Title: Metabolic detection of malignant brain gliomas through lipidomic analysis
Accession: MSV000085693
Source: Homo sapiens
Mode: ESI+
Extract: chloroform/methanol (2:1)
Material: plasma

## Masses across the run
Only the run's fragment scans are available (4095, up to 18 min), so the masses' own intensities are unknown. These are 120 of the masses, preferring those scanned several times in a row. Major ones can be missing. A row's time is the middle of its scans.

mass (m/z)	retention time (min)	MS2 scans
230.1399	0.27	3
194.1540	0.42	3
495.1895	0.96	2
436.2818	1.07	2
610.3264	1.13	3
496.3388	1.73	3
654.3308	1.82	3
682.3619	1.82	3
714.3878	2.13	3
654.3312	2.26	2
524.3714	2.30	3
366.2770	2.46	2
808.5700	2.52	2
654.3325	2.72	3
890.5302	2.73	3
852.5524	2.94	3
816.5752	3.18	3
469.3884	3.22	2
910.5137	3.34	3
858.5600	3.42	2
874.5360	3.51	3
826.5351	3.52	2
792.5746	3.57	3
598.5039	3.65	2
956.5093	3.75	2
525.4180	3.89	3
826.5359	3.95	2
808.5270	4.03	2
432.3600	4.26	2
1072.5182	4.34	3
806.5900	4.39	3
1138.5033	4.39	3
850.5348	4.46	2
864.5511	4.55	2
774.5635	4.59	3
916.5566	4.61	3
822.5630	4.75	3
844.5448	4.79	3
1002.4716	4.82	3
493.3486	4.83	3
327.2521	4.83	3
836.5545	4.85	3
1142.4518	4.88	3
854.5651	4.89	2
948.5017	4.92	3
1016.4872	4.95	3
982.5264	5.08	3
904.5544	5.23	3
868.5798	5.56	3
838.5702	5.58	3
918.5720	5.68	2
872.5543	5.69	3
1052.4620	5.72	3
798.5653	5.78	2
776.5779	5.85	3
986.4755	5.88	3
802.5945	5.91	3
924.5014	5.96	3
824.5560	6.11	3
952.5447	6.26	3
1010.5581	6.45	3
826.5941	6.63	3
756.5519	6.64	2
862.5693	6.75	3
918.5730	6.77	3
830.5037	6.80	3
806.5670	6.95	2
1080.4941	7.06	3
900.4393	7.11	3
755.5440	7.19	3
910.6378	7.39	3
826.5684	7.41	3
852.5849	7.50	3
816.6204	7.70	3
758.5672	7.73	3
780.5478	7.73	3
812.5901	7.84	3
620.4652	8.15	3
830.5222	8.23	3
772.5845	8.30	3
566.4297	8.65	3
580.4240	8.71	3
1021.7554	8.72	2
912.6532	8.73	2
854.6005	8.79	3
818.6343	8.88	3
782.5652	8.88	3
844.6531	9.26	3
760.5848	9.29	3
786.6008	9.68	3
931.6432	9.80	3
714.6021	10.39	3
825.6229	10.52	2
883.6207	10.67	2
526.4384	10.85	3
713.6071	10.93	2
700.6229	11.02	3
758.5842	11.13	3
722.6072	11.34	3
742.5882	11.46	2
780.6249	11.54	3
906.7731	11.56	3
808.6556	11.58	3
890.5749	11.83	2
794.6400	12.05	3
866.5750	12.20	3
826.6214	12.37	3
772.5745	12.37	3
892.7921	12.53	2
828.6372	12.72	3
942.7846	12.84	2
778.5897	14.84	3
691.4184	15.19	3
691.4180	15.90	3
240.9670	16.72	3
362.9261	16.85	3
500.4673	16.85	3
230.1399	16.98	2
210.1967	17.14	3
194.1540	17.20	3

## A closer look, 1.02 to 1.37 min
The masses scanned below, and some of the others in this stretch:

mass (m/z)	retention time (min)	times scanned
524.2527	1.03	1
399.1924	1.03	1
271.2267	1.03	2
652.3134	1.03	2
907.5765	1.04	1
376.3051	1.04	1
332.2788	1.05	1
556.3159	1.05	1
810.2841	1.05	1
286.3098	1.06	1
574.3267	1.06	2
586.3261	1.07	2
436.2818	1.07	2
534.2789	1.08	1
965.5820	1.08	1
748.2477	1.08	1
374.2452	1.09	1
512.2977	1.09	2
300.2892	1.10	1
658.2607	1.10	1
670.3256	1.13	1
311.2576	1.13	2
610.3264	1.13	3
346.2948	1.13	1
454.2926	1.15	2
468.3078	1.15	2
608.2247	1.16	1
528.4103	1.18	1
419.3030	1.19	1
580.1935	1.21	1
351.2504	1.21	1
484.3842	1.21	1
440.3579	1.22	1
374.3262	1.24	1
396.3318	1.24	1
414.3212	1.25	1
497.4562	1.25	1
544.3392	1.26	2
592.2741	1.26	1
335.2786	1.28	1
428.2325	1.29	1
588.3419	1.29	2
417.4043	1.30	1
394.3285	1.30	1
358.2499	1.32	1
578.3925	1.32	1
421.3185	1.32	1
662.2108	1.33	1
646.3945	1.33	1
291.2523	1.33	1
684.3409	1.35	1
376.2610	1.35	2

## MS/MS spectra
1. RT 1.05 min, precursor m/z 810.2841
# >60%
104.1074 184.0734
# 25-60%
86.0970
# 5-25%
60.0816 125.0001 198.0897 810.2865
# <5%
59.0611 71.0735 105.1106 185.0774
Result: Fragments with one fitting formula: 104.1074 C5H14NO+, 86.0970 C5H12N+, 60.0816 C3H10N+.

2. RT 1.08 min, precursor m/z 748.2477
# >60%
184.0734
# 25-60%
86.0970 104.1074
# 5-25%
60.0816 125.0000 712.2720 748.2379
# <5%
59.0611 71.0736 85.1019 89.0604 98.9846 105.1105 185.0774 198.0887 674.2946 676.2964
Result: Fragments with one fitting formula: 104.1074 C5H14NO+, 86.0970 C5H12N+, 60.0816 C3H10N+.

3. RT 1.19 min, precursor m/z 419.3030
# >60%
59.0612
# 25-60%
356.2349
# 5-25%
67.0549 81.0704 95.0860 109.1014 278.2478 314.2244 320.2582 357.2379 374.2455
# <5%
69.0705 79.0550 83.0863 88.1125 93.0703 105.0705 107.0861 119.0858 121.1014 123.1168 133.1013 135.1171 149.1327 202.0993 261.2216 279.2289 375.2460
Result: Losses from the precursor: C2H7N to 374.2455. Fragments with one fitting formula: 109.1014 C8H13+, 95.0860 C7H11+, 81.0704 C6H9+, 67.0549 C5H7+, 59.0612 C2H7N2+.

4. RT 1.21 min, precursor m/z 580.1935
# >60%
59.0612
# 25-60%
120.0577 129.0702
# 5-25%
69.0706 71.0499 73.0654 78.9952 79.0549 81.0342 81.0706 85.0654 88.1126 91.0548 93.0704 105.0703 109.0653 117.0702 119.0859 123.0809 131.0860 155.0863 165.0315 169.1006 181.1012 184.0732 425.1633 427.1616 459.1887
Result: Fragments with one fitting formula: 155.0863 C12H11+, 131.0860 C10H11+, 129.0702 C10H9+, 119.0859 C9H11+, 117.0702 C9H9+, 105.0703 C8H9+, 93.0704 C7H9+, 91.0548 C7H7+, 88.1126 C5H14N+, 85.0654 C5H9O+, 81.0706 C6H9+, 81.0342 C5H5O+, 79.0549 C6H7+, 73.0654 C4H9O+, 71.0499 C4H7O+, 69.0706 C5H9+, 59.0612 C2H7N2+.

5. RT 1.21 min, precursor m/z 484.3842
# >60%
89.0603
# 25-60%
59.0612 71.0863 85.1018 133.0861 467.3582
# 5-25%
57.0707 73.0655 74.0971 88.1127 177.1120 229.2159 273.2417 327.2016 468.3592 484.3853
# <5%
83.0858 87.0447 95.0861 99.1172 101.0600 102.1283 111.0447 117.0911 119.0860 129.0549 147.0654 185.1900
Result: [M+NH4]+ of C24H50O8; a weak lead is CCCCCCCCCCOCCOCCOCCOCCOCCOCCOCCO or something close to it. Class: Organooxygen compounds.
Fragment ions:
- 57.0707: C4H9+
- 71.0863: C5H11+
- 73.0655: C4H9O+
- 83.0858: C6H11+
- 85.1018: C6H13+
- 87.0447: C4H7O2+
- 89.0603: C4H9O2+
- 99.1172: C7H15+
- 101.0600: C5H9O2+
- 117.0911: C6H13O2+
- 129.0549: C6H9O3+
- 133.0861: C6H13O3+
- 177.1120: C8H17O4+
- 229.2159: C14H29O2+
- 327.2016: C14H31O8+
- 467.3582: C24H51O8+
- 484.3853: C24H54NO8+ (precursor)

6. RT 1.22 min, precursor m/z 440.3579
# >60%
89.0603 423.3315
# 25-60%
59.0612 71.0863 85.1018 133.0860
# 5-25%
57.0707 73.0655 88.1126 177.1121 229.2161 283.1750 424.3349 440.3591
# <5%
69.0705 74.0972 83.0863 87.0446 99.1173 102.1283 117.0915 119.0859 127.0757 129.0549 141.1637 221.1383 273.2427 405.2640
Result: [M+NH4]+ of C22H46O7; a weak lead is CCCCCCCCCCOCCOCCOCCOCCOCCOCCO or something close to it. Class: Organooxygen compounds.
Fragment ions:
- 57.0707: C4H9+
- 71.0863: C5H11+
- 73.0655: C4H9O+
- 85.1018: C6H13+
- 89.0603: C4H9O2+
- 133.0860: C6H13O3+
- 177.1121: C8H17O4+
- 229.2161: C14H29O2+
- 283.1750: C12H27O7+
- 423.3315: C22H47O7+
- 440.3591: C22H50NO7+ (precursor)

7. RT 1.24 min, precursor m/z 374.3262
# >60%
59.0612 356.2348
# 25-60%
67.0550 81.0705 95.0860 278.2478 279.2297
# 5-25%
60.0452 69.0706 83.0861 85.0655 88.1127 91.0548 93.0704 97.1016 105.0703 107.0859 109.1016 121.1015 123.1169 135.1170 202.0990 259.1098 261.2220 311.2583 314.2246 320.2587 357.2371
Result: Fragments with one fitting formula: 135.1170 C10H15+, 123.1169 C9H15+, 121.1015 C9H13+, 109.1016 C8H13+, 107.0859 C8H11+, 105.0703 C8H9+, 97.1016 C7H13+, 95.0860 C7H11+, 93.0704 C7H9+, 91.0548 C7H7+, 88.1127 C5H14N+, 85.0655 C5H9O+, 83.0861 C6H11+, 81.0705 C6H9+, 69.0706 C5H9+, 67.0550 C5H7+, 60.0452 C2H6NO+, 59.0612 C2H7N2+.

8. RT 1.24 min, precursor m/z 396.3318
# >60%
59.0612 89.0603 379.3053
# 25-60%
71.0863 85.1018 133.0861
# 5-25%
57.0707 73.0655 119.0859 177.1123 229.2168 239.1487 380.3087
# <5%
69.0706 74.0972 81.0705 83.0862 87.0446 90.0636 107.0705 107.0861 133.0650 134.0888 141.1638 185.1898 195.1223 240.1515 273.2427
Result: [M+NH4]+ of C20H42O6; a weak lead is 2-[2-[2-[2-(2-decoxyethoxy)ethoxy]ethoxy]ethoxy]ethanol, CCCCCCCCCCOCCOCCOCCOCCOCCO or something close to it. Class: Organooxygen compounds.
Fragment ions:
- 57.0707: C4H9+
- 71.0863: C5H11+
- 73.0655: C4H9O+
- 83.0862: C6H11+
- 85.1018: C6H13+
- 89.0603: C4H9O2+
- 119.0859: C9H11+
- 133.0861: C6H13O3+
- 177.1123: C8H17O4+
- 239.1487: C10H23O6+
- 379.3053: C20H43O6+

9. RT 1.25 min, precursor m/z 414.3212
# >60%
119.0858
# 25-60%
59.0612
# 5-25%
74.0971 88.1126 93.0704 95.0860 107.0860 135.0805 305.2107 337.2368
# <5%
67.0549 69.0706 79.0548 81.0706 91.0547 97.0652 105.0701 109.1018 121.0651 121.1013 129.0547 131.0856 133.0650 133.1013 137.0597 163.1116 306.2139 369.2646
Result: Likely formula C23H40O5 ([M+NH4]+, ion C23H44NO5+). A better scan would help confirm this.
Ranked candidates for C23H40O5 [M+NH4]+:
- CCCCCCC(C)(C)c1ccc(OCCOCCOCCOCCO)cc1 0.28
- other 0.72
Fragment ions:
- 81.0706: C6H9+
- 91.0547: C7H7+
- 93.0704: C7H9+
- 95.0860: C7H11+
- 107.0860: C8H11+
- 109.1018: C8H13+
- 119.0858: C9H11+
- 135.0805: C9H11O+
- 337.2368: C20H33O4+

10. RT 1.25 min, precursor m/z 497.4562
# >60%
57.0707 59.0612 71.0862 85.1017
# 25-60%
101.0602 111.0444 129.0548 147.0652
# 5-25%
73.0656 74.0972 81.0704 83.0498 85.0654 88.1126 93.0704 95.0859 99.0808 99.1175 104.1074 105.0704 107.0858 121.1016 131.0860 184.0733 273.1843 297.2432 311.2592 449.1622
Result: Ion formula C31H61O4+; adduct and structure open. Class: Fatty Acyls.
Fragment ions:
- 57.0707: C4H9+
- 71.0862: C5H11+
- 73.0656: C4H9O+
- 81.0704: C6H9+
- 83.0498: C5H7O+
- 85.0654: C5H9O+
- 85.1017: C6H13+
- 93.0704: C7H9+
- 95.0859: C7H11+
- 99.0808: C6H11O+
- 99.1175: C7H15+
- 101.0602: C5H9O2+
- 105.0704: C8H9+
- 107.0858: C8H11+
- 111.0444: C6H7O2+
- 121.1016: C9H13+
- 129.0548: C6H9O3+
- 131.0860: C10H11+
- 147.0652: C6H11O4+
- 297.2432: C18H33O3+
- 311.2592: C19H35O3+

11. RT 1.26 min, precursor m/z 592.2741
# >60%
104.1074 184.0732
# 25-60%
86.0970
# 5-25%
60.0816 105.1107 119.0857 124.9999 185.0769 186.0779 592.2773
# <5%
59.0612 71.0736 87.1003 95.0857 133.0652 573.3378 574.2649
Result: Fragments with one fitting formula: 119.0857 C9H11+, 104.1074 C5H14NO+, 86.0970 C5H12N+, 60.0816 C3H10N+.

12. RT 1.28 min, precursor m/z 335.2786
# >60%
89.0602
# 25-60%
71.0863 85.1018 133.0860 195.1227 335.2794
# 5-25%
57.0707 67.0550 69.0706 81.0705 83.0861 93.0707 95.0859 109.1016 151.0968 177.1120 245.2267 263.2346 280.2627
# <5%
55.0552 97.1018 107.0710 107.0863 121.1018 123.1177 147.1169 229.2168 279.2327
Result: [M+H]+ of C18H38O5; a weak lead is 2-[2-[2-(2-decoxyethoxy)ethoxy]ethoxy]ethanol, CCCCCCCCCCOCCOCCOCCOCCO or something close to it. Class: Organooxygen compounds.
Fragment ions:
- 55.0552: C4H7+
- 57.0707: C4H9+
- 67.0550: C5H7+
- 69.0706: C5H9+
- 71.0863: C5H11+
- 81.0705: C6H9+
- 83.0861: C6H11+
- 85.1018: C6H13+
- 93.0707: C7H9+
- 95.0859: C7H11+
- 97.1018: C7H13+
- 107.0710: C4H11O3+
- 107.0863: C8H11+
- 109.1016: C8H13+
- 121.1018: C9H13+
- 147.1169: C11H15+
- 151.0968: C6H15O4+
- 195.1227: C8H19O5+
- 229.2168: C14H29O2+
- 245.2267: C18H29+
- 335.2794: C18H39O5+ (precursor)

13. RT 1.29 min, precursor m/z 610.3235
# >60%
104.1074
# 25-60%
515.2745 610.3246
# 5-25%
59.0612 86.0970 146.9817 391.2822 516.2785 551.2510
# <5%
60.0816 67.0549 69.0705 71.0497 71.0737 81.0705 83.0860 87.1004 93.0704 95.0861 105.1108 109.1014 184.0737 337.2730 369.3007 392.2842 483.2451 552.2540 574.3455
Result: Losses from the precursor: C3H9N to 551.2510. Fragments with one fitting formula: 104.1074 C5H14NO+, 86.0970 C5H12N+, 59.0612 C2H7N2+.

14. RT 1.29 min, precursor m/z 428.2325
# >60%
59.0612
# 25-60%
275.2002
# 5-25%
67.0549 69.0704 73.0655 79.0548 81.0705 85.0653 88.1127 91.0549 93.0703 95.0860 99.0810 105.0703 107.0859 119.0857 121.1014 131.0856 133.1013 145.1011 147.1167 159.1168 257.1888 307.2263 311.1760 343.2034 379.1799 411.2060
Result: Losses from the precursor: NH3 to 411.2060. Tentative formulas, best first: C27H30N3O2+, score 0.80; C19H34N5O4S+, score 0.10. If right, neutral C27H29N3O2, [M+H]+. Under C27H30N3O2+: assigned ions: 411.2060 C27H27N2O2+, 379.1799 C26H23N2O+, 311.1760 C19H23N2O2+, 159.1168 C12H15+, 147.1167 C11H15+, 145.1011 C11H13+, 133.1013 C10H13+, 131.0856 C10H11+, 121.1014 C9H13+, 119.0857 C9H11+, 107.0859 C8H11+, 105.0703 C8H9+, 99.0810 C6H11O+, 95.0860 C7H11+, 93.0703 C7H9+, 91.0549 C7H7+, 88.1127 C5H14N+, 85.0653 C5H9O+, 81.0705 C6H9+, 79.0548 C6H7+, 73.0655 C4H9O+, 69.0704 C5H9+, 67.0549 C5H7+, 59.0612 C2H7N2+.

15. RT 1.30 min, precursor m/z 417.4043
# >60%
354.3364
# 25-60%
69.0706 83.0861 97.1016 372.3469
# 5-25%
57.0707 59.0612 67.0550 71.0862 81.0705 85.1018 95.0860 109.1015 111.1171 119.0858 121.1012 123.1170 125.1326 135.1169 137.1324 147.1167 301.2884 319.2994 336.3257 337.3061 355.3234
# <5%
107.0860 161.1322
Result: Losses from the precursor: C2H7N to 372.3469. Fragments with one fitting formula: 147.1167 C11H15+, 137.1324 C10H17+, 135.1169 C10H15+, 125.1326 C9H17+, 123.1170 C9H15+, 121.1012 C9H13+, 119.0858 C9H11+, 111.1171 C8H15+, 109.1015 C8H13+, 97.1016 C7H13+, 95.0860 C7H11+, 85.1018 C6H13+, 83.0861 C6H11+, 81.0705 C6H9+, 71.0862 C5H11+, 69.0706 C5H9+, 67.0550 C5H7+, 59.0612 C2H7N2+, 57.0707 C4H9+.

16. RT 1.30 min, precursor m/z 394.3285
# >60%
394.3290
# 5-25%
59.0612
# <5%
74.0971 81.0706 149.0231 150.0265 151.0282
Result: Ion formula C22H45NNaO3+; adduct and structure open. Another ion of the same compound would help confirm this.

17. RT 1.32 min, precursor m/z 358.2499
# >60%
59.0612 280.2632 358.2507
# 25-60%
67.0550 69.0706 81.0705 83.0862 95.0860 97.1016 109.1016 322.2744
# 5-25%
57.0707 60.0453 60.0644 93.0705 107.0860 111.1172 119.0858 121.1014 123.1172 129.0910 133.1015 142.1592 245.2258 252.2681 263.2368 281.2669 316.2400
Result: Losses from the precursor: HCl to 322.2744, C2H2O to 316.2400. Fragments with one fitting formula: 142.1592 C9H20N+, 133.1015 C10H13+, 123.1172 C9H15+, 121.1014 C9H13+, 119.0858 C9H11+, 111.1172 C8H15+, 109.1016 C8H13+, 107.0860 C8H11+, 97.1016 C7H13+, 95.0860 C7H11+, 93.0705 C7H9+, 83.0862 C6H11+, 81.0705 C6H9+, 69.0706 C5H9+, 67.0550 C5H7+, 60.0453 C2H6NO+, 59.0612 C2H7N2+, 57.0707 C4H9+.

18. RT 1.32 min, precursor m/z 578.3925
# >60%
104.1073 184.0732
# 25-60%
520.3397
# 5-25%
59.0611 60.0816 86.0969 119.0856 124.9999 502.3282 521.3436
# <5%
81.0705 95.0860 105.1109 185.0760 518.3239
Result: Fragments with one fitting formula: 119.0856 C9H11+, 104.1073 C5H14NO+, 86.0969 C5H12N+, 60.0816 C3H10N+, 59.0611 C2H7N2+.

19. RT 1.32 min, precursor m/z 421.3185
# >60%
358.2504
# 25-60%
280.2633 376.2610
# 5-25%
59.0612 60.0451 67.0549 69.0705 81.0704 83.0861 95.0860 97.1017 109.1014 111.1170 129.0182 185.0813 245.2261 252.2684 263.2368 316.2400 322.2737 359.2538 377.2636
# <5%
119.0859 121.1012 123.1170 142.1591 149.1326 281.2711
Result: Losses from the precursor: C2H7N to 376.2610. Fragments with one fitting formula: 111.1170 C8H15+, 109.1014 C8H13+, 97.1017 C7H13+, 95.0860 C7H11+, 83.0861 C6H11+, 81.0704 C6H9+, 69.0705 C5H9+, 67.0549 C5H7+, 60.0451 C2H6NO+, 59.0612 C2H7N2+.

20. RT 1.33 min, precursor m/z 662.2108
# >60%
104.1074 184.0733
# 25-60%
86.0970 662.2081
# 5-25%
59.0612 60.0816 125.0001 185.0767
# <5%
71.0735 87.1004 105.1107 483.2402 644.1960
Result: Fragments with one fitting formula: 104.1074 C5H14NO+, 86.0970 C5H12N+, 60.0816 C3H10N+, 59.0612 C2H7N2+.

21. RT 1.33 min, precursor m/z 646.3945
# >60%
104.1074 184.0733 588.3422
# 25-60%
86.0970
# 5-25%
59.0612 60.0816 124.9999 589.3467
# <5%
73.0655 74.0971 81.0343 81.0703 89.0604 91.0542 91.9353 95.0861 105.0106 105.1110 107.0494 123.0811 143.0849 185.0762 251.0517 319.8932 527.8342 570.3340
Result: Fragments with one fitting formula: 104.1074 C5H14NO+, 86.0970 C5H12N+, 60.0816 C3H10N+, 59.0612 C2H7N2+.

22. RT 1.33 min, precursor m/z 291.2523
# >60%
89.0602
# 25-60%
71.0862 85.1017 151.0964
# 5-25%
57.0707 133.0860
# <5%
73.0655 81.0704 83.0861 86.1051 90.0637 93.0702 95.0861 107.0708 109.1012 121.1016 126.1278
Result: [M+H]+ of C16H34O4; a weak lead is 2-[2-(2-decoxyethoxy)ethoxy]ethanol, CCCCCCCCCCOCCOCCOCCO or something close to it. Class: Organooxygen compounds.
Fragment ions:
- 57.0707: C4H9+
- 71.0862: C5H11+
- 85.1017: C6H13+
- 107.0708: C4H11O3+
- 151.0964: C6H15O4+

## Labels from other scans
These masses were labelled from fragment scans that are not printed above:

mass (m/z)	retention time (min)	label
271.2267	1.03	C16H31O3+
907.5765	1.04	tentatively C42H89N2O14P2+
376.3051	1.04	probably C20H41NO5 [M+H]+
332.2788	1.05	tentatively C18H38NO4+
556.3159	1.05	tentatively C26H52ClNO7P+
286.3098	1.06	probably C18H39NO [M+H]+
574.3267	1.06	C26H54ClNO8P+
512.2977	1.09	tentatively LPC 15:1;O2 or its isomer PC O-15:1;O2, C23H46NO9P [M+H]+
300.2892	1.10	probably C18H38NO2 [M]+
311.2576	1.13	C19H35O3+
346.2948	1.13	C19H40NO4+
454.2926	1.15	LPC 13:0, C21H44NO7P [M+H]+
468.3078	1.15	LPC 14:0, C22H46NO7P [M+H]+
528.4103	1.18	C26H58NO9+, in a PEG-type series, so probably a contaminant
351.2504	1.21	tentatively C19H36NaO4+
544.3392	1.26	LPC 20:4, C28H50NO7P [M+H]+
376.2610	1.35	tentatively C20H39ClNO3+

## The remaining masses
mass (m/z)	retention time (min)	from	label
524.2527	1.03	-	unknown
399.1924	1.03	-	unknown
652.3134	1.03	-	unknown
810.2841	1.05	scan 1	unknown
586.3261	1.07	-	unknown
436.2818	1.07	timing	probably [M+H-H2O]+ of the molecule that gives 454.2926 (LPC 13:0)
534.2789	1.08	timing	probably [M+Na]+ of the molecule that gives 512.2977 (tentatively LPC 15:1;O2 or its isomer PC O-15:1;O2)
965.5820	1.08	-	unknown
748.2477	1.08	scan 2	unknown
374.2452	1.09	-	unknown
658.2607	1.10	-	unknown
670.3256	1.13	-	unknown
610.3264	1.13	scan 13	unknown
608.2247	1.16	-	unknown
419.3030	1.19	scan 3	unknown
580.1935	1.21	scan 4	unknown
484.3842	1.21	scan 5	tentatively CCCCCCCCCCOCCOCCOCCOCCOCCOCCOCCO or an isomer, C24H50O8 [M+NH4]+, usually a lab contaminant
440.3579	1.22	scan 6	tentatively CCCCCCCCCCOCCOCCOCCOCCOCCOCCO or an isomer, C22H46O7 [M+NH4]+, usually a lab contaminant
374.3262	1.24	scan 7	unknown
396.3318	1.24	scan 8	tentatively 2-[2-[2-[2-(2-decoxyethoxy)ethoxy]ethoxy]ethoxy]ethanol or an isomer, C20H42O6 [M+NH4]+, usually a lab contaminant
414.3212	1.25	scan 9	probably C23H40O5 [M+NH4]+
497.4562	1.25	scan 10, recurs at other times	C31H61O4+ (perhaps background, or a peak's tail)
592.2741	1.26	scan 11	unknown
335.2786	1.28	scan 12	tentatively 2-[2-[2-(2-decoxyethoxy)ethoxy]ethoxy]ethanol or an isomer, C18H38O5 [M+H]+, usually a lab contaminant
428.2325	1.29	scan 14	unknown
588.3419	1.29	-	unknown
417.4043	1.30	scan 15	unknown
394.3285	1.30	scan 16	probably C22H45NNaO3+
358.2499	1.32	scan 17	unknown
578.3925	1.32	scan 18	unknown
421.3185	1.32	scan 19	unknown
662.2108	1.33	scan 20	unknown
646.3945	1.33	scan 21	unknown
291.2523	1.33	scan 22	tentatively 2-[2-(2-decoxyethoxy)ethoxy]ethanol or an isomer, C16H34O4 [M+H]+, usually a lab contaminant
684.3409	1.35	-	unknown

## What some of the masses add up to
- At 1.09 min, 2 masses probably come from one molecule, tentatively LPC 15:1;O2 or its isomer PC O-15:1;O2 (C23H46NO9P): 512.2977 [M+H]+ and 534.2789 [M+Na]+.
- At 1.15 min, 2 masses probably come from one molecule, LPC 13:0 (C21H44NO7P): 454.2926 [M+H]+ and 436.2818 [M+H-H2O]+.